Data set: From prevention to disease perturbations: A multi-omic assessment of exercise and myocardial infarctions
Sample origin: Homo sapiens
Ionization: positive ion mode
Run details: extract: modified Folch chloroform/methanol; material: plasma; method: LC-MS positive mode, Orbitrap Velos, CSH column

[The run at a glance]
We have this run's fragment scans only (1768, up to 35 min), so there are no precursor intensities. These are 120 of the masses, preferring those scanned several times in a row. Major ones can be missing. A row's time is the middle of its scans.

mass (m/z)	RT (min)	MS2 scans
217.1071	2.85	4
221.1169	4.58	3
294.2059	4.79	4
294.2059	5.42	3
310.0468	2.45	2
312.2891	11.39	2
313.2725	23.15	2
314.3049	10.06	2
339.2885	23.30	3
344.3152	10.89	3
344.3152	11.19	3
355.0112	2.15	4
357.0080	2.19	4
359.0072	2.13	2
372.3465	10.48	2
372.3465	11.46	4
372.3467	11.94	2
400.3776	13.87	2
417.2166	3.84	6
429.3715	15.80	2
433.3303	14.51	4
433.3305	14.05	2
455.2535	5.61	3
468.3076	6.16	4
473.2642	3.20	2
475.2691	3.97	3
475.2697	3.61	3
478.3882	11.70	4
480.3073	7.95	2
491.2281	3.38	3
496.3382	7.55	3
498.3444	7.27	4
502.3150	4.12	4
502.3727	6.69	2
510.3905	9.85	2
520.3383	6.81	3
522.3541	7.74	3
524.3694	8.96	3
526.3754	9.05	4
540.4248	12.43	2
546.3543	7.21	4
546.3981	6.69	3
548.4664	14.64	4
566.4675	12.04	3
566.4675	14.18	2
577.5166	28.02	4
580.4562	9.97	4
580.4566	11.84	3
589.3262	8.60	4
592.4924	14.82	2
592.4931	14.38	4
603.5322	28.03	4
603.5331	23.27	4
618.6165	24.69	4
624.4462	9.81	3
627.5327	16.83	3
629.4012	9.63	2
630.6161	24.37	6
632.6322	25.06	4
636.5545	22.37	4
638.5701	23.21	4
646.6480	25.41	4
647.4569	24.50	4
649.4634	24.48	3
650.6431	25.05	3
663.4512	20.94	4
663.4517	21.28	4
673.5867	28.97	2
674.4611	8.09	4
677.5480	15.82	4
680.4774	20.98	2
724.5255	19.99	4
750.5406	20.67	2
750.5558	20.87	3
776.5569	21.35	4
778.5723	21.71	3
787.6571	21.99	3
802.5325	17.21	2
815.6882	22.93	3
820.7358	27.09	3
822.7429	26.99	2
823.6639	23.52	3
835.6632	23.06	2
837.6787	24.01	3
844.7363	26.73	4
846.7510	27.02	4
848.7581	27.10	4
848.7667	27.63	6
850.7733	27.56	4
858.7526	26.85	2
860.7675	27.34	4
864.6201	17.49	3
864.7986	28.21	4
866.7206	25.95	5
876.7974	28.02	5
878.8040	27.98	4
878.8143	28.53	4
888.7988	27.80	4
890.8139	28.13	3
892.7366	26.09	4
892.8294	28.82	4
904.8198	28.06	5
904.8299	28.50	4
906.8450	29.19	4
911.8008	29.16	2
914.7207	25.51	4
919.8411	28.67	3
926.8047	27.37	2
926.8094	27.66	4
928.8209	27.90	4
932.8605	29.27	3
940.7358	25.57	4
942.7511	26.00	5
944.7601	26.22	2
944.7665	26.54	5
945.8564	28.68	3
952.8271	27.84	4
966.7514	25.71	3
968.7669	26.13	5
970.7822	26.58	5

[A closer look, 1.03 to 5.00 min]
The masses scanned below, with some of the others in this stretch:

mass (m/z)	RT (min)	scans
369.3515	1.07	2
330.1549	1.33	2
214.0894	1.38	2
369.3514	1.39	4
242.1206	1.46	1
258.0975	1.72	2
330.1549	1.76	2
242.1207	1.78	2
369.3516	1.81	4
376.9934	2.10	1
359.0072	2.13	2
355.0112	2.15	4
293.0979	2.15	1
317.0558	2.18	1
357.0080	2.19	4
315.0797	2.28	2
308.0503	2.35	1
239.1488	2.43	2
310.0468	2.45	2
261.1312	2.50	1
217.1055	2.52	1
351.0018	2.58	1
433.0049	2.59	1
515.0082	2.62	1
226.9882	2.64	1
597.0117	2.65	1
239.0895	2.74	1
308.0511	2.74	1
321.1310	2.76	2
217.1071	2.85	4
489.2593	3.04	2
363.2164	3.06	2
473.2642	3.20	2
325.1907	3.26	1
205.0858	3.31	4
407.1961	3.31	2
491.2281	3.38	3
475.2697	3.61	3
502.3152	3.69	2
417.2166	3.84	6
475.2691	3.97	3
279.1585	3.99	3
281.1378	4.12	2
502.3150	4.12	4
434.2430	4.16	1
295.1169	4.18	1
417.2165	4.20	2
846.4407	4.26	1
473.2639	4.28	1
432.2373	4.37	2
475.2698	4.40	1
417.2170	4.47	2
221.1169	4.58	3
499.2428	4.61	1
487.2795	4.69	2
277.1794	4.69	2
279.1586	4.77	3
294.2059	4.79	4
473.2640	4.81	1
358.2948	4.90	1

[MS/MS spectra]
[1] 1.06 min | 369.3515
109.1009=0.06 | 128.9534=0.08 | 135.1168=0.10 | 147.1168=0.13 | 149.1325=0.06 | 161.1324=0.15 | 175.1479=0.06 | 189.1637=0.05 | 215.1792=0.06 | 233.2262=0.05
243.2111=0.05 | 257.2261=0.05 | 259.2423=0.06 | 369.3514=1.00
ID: The ion is C27H45+. Confidence 1.00. Likely class: Steroids and steroid derivatives.
Peak assignments:
369.3514: C27H45+ precursor
259.2423: C19H31+
257.2261: C19H29+
243.2111: C18H27+
233.2262: C17H29+
215.1792: C16H23+
189.1637: C14H21+
175.1479: C13H19+
161.1324: C12H17+
149.1325: C11H17+
147.1168: C11H15+
135.1168: C10H15+
109.1009: C8H13+

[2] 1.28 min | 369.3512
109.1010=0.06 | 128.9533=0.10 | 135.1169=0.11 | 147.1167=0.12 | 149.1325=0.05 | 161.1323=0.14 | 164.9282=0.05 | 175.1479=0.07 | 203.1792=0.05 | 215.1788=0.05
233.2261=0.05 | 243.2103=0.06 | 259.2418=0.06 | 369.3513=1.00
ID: The ion is C27H45+. Confidence 1.00. Likely class: Steroids and steroid derivatives.
Peak assignments:
369.3513: C27H45+ precursor
259.2418: C19H31+
243.2103: C18H27+
233.2261: C17H29+
215.1788: C16H23+
203.1792: C15H23+
175.1479: C13H19+
161.1323: C12H17+
149.1325: C11H17+
147.1167: C11H15+
135.1169: C10H15+
109.1010: C8H13+

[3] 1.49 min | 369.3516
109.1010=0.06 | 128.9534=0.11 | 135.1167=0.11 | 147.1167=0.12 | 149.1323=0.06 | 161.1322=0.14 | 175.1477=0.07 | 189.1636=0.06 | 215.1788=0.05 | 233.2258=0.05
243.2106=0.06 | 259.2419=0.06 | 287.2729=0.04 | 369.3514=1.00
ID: The ion is C27H45+. Confidence 1.00. Likely class: Steroids and steroid derivatives.
Peak assignments:
369.3514: C27H45+ precursor
287.2729: C21H35+ (loss of C6H10)
259.2419: C19H31+
243.2106: C18H27+
233.2258: C17H29+
215.1788: C16H23+
189.1636: C14H21+
175.1477: C13H19+
161.1322: C12H17+
149.1323: C11H17+
147.1167: C11H15+
135.1167: C10H15+
109.1010: C8H13+

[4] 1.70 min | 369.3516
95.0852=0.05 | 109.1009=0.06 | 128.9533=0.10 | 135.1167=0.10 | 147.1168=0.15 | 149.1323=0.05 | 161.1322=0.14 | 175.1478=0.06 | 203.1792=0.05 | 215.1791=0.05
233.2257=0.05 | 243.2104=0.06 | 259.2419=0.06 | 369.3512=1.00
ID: The ion is C27H45+. Confidence 1.00. Likely class: Steroids and steroid derivatives.
Peak assignments:
369.3512: C27H45+ precursor
259.2419: C19H31+
243.2104: C18H27+
233.2257: C17H29+
215.1791: C16H23+
203.1792: C15H23+
175.1478: C13H19+
161.1322: C12H17+
149.1323: C11H17+
147.1168: C11H15+
135.1167: C10H15+
109.1009: C8H13+
95.0852: C7H11+

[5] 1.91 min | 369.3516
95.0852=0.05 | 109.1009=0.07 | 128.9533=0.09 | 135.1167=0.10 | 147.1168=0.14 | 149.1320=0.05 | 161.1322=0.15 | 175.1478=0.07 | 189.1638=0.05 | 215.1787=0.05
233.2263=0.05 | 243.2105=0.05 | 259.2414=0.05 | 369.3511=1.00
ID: The ion is C27H45+. Confidence 1.00. Likely class: Steroids and steroid derivatives.
Peak assignments:
369.3511: C27H45+ precursor
259.2414: C19H31+
243.2105: C18H27+
233.2263: C17H29+
215.1787: C16H23+
189.1638: C14H21+
175.1478: C13H19+
161.1322: C12H17+
149.1320: C11H17+
147.1168: C11H15+
135.1167: C10H15+
109.1009: C8H13+
95.0852: C7H11+

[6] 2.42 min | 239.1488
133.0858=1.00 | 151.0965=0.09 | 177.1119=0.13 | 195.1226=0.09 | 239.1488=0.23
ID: [M+H]+ of C10H22O6: pentaethylene glycol, OCCOCCOCCOCCOCCO. Confidence 0.93. Likely class: Organooxygen compounds.
Chance of each structure for C10H22O6 [M+H]+:
pentaethylene glycol, OCCOCCOCCOCCOCCO, p=0.93
none of these, p=0.07
Peak assignments:
239.1488: C10H23O6+ precursor
195.1226: C8H19O5+ (loss of C2H4O)
177.1119: C8H17O4+ (*CCOCCOCCOCCO)
151.0965: C6H15O4+ (*OCCOCCOCCO)
133.0858: C6H13O3+ (*CCOCCOCCO)

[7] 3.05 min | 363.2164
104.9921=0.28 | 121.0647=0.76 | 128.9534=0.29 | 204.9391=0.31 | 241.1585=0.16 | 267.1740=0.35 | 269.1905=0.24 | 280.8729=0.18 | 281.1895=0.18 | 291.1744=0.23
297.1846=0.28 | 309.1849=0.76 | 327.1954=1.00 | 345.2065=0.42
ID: [M+H]+ of C21H30O5. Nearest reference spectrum Hydrocortisone, CC12CCC(=O)C=C1CCC1C2C(O)CC2(C)C1CCC2(O)C(=O)CO; the fit is partial, so an isomer is as likely. (Lipids and lipid-like molecules / Steroids and steroid derivatives).
Peak assignments:
345.2065: C21H29O4+ (loss of H2O)
327.1954: C21H27O3+ (loss of 2 H2O)
309.1849: C21H25O2+ (loss of 3 H2O)
297.1846: C20H25O2+
291.1744: C21H23O+
281.1895: C20H25O+
269.1905: C19H25O+ (loss of C2H6O4)
267.1740: C19H23O+
241.1585: C17H21O+
121.0647: C8H9O+

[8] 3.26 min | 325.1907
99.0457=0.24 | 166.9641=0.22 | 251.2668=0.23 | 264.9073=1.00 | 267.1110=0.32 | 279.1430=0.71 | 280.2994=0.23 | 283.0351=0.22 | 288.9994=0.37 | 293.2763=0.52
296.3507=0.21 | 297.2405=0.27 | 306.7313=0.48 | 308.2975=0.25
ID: Not annotated.

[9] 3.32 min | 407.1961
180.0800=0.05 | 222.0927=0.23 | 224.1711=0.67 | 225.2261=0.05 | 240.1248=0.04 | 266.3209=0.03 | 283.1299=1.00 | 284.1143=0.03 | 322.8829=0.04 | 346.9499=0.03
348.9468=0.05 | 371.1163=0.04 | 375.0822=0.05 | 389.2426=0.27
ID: Ion formula probably C24H27N2O4+.

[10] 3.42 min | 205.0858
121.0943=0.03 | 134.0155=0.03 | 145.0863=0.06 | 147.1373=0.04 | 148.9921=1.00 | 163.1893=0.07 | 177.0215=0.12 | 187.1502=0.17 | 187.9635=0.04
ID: Ion formula probably C12H13O3+. A better scan would help confirm this. Much of the strong signal is not assigned to this ion.

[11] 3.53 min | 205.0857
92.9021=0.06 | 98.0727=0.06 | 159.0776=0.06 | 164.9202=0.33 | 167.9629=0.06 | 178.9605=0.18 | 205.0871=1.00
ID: Ion formula probably C12H13O3+. A better scan would help confirm this.

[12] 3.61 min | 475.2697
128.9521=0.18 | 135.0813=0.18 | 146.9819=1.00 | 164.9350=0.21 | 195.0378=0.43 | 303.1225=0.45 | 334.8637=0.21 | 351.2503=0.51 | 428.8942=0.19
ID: Ion formula probably C28H35N4O3+. A better scan would help confirm this.

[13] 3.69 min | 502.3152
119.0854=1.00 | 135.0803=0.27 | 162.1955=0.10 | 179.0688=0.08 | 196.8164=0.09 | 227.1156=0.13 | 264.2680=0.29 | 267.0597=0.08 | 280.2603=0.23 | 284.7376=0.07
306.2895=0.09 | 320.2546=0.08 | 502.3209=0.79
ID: Small ions: 135.0803 C9H11O+, 119.0854 C9H11+.

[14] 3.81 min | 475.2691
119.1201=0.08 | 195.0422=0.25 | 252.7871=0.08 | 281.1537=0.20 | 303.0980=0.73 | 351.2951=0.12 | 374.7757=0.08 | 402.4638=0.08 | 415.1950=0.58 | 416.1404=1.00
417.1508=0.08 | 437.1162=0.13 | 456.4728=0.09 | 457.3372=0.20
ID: Ion formula probably C28H35N4O3+. A better scan would help confirm this. Much of the strong signal is not assigned to this ion.

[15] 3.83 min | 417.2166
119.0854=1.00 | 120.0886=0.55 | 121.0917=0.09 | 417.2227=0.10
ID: Small ions: 119.0854 C9H11+. Formula candidates: C26H29N2O3+ 0.34.

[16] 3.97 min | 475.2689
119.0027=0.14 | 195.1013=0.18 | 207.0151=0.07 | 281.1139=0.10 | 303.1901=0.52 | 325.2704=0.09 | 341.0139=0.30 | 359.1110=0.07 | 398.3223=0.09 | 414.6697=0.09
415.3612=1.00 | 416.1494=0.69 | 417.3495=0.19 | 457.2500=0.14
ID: Ion formula probably C28H35N4O3+. A better scan would help confirm this. Much of the strong signal is not assigned to this ion.

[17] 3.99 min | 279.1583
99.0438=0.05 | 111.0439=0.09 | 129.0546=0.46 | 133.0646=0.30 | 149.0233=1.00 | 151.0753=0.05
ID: Ion C16H23O4+, likely [M+H]+ of C16H22O4; structure open. Confidence 0.99.
Chance of each structure for C16H22O4 [M+H]+:
Dibutyl phthalate, CCCCOC(=O)c1ccccc1C(=O)OCCCC, p=0.50
Diisobutyl phthalate, CC(C)COC(=O)c1ccccc1C(=O)OCC(C)C, p=0.06
none of these, p=0.44
Peak assignments:
151.0753: C9H11O2+
149.0233: C8H5O3+
133.0646: C9H9O+
129.0546: C6H9O3+
111.0439: C6H7O2+
99.0438: C5H7O2+

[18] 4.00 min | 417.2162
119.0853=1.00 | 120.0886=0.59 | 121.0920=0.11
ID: Small ions: 119.0853 C9H11+. Formula candidates: C26H29N2O3+ 0.73. If right, neutral C26H28N2O3, [M+H]+.

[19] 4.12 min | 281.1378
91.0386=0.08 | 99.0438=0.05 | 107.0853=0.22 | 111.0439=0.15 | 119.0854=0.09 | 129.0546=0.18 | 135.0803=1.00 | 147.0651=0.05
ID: The ion is C15H21O5+. Confidence 0.99.
Chance of each structure for C15H22O6 [M+H-H2O]+:
Cc1ccc(C2OC(CO)C(O)C(C(O)CO)O2)cc1C, p=0.10
Cc1ccc(C2OCC(O)C(C(O)C(O)CO)O2)cc1C, p=0.05
none of these, p=0.85
Peak assignments:
147.0651: C6H11O4+
135.0803: C9H11O+
129.0546: C6H9O3+
119.0854: C9H11+
111.0439: C6H7O2+
107.0853: C8H11+
99.0438: C5H7O2+
91.0386: C3H7O3+

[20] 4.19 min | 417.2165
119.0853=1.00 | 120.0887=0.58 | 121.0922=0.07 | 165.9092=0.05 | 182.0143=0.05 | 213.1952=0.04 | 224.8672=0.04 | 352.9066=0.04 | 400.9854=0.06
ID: Small ions: 119.0853 C9H11+. Formula candidates: C26H29N2O3+ 0.51. If right, neutral C26H28N2O3, [M+H]+.

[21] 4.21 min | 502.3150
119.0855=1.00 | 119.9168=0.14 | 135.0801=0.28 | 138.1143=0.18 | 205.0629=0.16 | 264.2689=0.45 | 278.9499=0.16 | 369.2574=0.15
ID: Small ions: 135.0801 C9H11O+, 119.0855 C9H11+.

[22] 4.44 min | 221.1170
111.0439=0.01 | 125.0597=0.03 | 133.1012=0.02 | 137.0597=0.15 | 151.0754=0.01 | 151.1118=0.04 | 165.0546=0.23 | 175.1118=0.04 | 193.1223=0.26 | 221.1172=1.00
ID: The ion is C13H17O3+. Confidence 1.00.
Peak assignments:
221.1172: C13H17O3+ precursor
193.1223: C12H17O2+ (loss of CO)
175.1118: C12H15O+ (loss of CH2O2)
165.0546: C9H9O3+ (loss of C4H8)
151.1118: C10H15O+ (loss of C3H2O2)
137.0597: C8H9O2+ (loss of C5H8O)
133.1012: C10H13+ (loss of C3H4O3)
125.0597: C7H9O2+ (loss of C6H8O)
111.0439: C6H7O2+

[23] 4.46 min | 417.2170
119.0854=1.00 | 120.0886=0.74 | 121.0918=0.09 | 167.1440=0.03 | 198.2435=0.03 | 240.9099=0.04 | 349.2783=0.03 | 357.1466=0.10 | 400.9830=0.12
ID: Small ions: 119.0854 C9H11+. Formula candidates: C26H29N2O3+ 0.18.

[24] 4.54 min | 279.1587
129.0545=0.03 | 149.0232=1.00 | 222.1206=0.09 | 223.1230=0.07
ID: Ion C16H23O4+, likely [M+H]+ of C16H22O4; structure open. Confidence 0.86. Likely class: Benzene and substituted derivatives.
Chance of each structure for C16H22O4 [M+H]+:
Dibutyl phthalate, CCCCOC(=O)c1ccccc1C(=O)OCCCC, p=0.29
Diisobutyl phthalate, CC(C)COC(=O)c1ccccc1C(=O)OCC(C)C, p=0.06
Octyl hydrogen phthalate, CCCCCCCCOC(=O)c1ccccc1C(=O)O, p=0.04
none of these, p=0.61
Peak assignments:
149.0232: C8H5O3+

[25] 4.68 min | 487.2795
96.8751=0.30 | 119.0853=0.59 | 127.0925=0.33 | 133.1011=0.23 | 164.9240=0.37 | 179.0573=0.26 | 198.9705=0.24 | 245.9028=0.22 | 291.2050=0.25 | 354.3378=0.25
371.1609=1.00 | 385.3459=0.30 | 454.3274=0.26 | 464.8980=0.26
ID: Small ions: 133.1011 C10H13+, 119.0853 C9H11+.

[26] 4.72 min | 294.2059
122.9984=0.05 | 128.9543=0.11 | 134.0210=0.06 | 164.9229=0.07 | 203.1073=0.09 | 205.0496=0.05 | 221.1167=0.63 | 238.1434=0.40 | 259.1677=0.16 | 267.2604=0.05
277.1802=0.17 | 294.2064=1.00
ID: The ion is C17H28NO3+. Confidence 1.00.
Chance of each structure for C17H24O3 [M+NH4]+:
3,5-Di-tert-butyl-4-hydroxycinnamic acid, (E)-, CC(C)(C)c1cc(C=CC(=O)O)cc(C(C)(C)C)c1O, p=0.17
none of these, p=0.83
Peak assignments:
294.2064: C17H28NO3+ precursor
277.1802: C17H25O3+ (loss of NH3)
238.1434: C13H20NO3+ (loss of C4H8)
221.1167: C13H17O3+ (loss of C4H11N)

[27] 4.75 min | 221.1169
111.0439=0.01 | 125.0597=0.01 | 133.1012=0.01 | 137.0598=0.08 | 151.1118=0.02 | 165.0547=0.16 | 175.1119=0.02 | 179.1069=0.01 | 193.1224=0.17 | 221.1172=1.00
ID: The ion is C13H17O3+. Confidence 1.00.
Peak assignments:
221.1172: C13H17O3+ precursor
193.1224: C12H17O2+ (loss of CO)
175.1119: C12H15O+ (loss of CH2O2)
165.0547: C9H9O3+ (loss of C4H8)
151.1118: C10H15O+ (loss of C3H2O2)
137.0598: C8H9O2+ (loss of C5H8O)
133.1012: C10H13+ (loss of C3H4O3)
125.0597: C7H9O2+ (loss of C6H8O)

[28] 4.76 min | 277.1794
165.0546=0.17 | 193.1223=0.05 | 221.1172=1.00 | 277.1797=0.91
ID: The ion is C17H25O3+. Confidence 1.00.
Peak assignments:
277.1797: C17H25O3+ precursor
221.1172: C13H17O3+ (loss of C4H8)
193.1223: C12H17O2+ (loss of C5H8O)
165.0546: C9H9O3+

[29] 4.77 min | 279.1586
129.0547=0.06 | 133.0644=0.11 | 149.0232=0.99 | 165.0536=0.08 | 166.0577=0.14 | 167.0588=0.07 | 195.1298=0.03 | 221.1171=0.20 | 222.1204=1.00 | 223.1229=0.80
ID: Ion C16H23O4+, likely [M+H]+ of C16H22O4; structure open.

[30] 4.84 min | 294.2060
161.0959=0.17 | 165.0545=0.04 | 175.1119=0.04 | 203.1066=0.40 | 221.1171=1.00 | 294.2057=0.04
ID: The ion is C17H28NO3+. Confidence 1.00. Likely class: Benzene and substituted derivatives.
Peak assignments:
294.2057: C17H28NO3+ precursor
221.1171: C13H17O3+ (loss of C4H11N)
175.1119: C12H15O+
161.0959: C11H13O+

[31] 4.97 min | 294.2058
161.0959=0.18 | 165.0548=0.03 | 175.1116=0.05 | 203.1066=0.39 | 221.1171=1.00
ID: The ion is C17H28NO3+. Confidence 1.00. Likely class: Benzene and substituted derivatives.
Peak assignments:
221.1171: C13H17O3+ (loss of C4H11N)
175.1116: C12H15O+
161.0959: C11H13O+

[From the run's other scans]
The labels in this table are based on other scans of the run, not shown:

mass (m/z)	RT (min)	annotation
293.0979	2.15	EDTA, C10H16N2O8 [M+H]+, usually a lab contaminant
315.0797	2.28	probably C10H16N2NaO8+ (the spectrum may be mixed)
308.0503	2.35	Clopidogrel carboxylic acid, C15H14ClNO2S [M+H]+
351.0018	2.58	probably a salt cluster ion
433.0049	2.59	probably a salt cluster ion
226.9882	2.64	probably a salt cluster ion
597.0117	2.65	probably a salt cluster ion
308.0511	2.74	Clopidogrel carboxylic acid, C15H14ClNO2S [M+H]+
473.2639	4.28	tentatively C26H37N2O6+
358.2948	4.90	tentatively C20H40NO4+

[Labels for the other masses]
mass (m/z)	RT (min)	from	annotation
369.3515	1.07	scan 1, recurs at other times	C27H45+ (perhaps background, or a peak's tail)
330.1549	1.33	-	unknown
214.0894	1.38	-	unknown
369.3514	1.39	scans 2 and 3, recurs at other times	C27H45+ (perhaps background, or a peak's tail)
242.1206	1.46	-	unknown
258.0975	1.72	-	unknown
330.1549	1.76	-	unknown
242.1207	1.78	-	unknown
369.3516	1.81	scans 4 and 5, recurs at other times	C27H45+ (perhaps background, or a peak's tail)
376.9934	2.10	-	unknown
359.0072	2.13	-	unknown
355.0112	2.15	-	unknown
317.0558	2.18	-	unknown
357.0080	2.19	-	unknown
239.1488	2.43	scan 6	pentaethylene glycol, C10H22O6 [M+H]+, usually a lab contaminant
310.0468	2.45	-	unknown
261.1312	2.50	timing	probably [M+Na]+ of the molecule that gives 239.1488 (pentaethylene glycol), usually a lab contaminant
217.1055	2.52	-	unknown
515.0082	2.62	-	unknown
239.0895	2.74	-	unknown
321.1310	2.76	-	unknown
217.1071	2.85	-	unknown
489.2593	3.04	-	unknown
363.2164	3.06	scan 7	tentatively Hydrocortisone or an isomer, C21H30O5 [M+H]+
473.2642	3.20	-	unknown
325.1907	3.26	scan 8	unknown
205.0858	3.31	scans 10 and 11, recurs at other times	tentatively C12H13O3+ (the spectrum may be mixed) (perhaps background, or a peak's tail)
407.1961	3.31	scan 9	tentatively C24H27N2O4+
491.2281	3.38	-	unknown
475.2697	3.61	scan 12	tentatively C28H35N4O3+
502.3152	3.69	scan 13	unknown
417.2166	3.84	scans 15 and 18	unknown
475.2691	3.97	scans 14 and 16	tentatively C28H35N4O3+ (the spectrum may be mixed)
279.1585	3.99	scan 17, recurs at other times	probably C16H22O4 [M+H]+ (perhaps background, or a peak's tail)
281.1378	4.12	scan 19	C15H21O5+
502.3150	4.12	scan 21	unknown
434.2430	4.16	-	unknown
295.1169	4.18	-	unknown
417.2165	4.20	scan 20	unknown
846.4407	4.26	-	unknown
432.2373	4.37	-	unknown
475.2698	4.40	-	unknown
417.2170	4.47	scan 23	unknown
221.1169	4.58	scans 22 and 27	C13H17O3+
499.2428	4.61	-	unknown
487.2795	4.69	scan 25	unknown
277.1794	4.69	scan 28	C17H25O3+
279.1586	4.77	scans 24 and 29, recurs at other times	probably C16H22O4 [M+H]+ (perhaps background, or a peak's tail)
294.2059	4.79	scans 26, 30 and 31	C17H28NO3+
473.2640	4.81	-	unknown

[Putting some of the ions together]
- At 2.43 min, 2 masses probably come from one molecule, pentaethylene glycol (C10H22O6), usually a lab contaminant: 239.1488 [M+H]+ and 261.1312 [M+Na]+.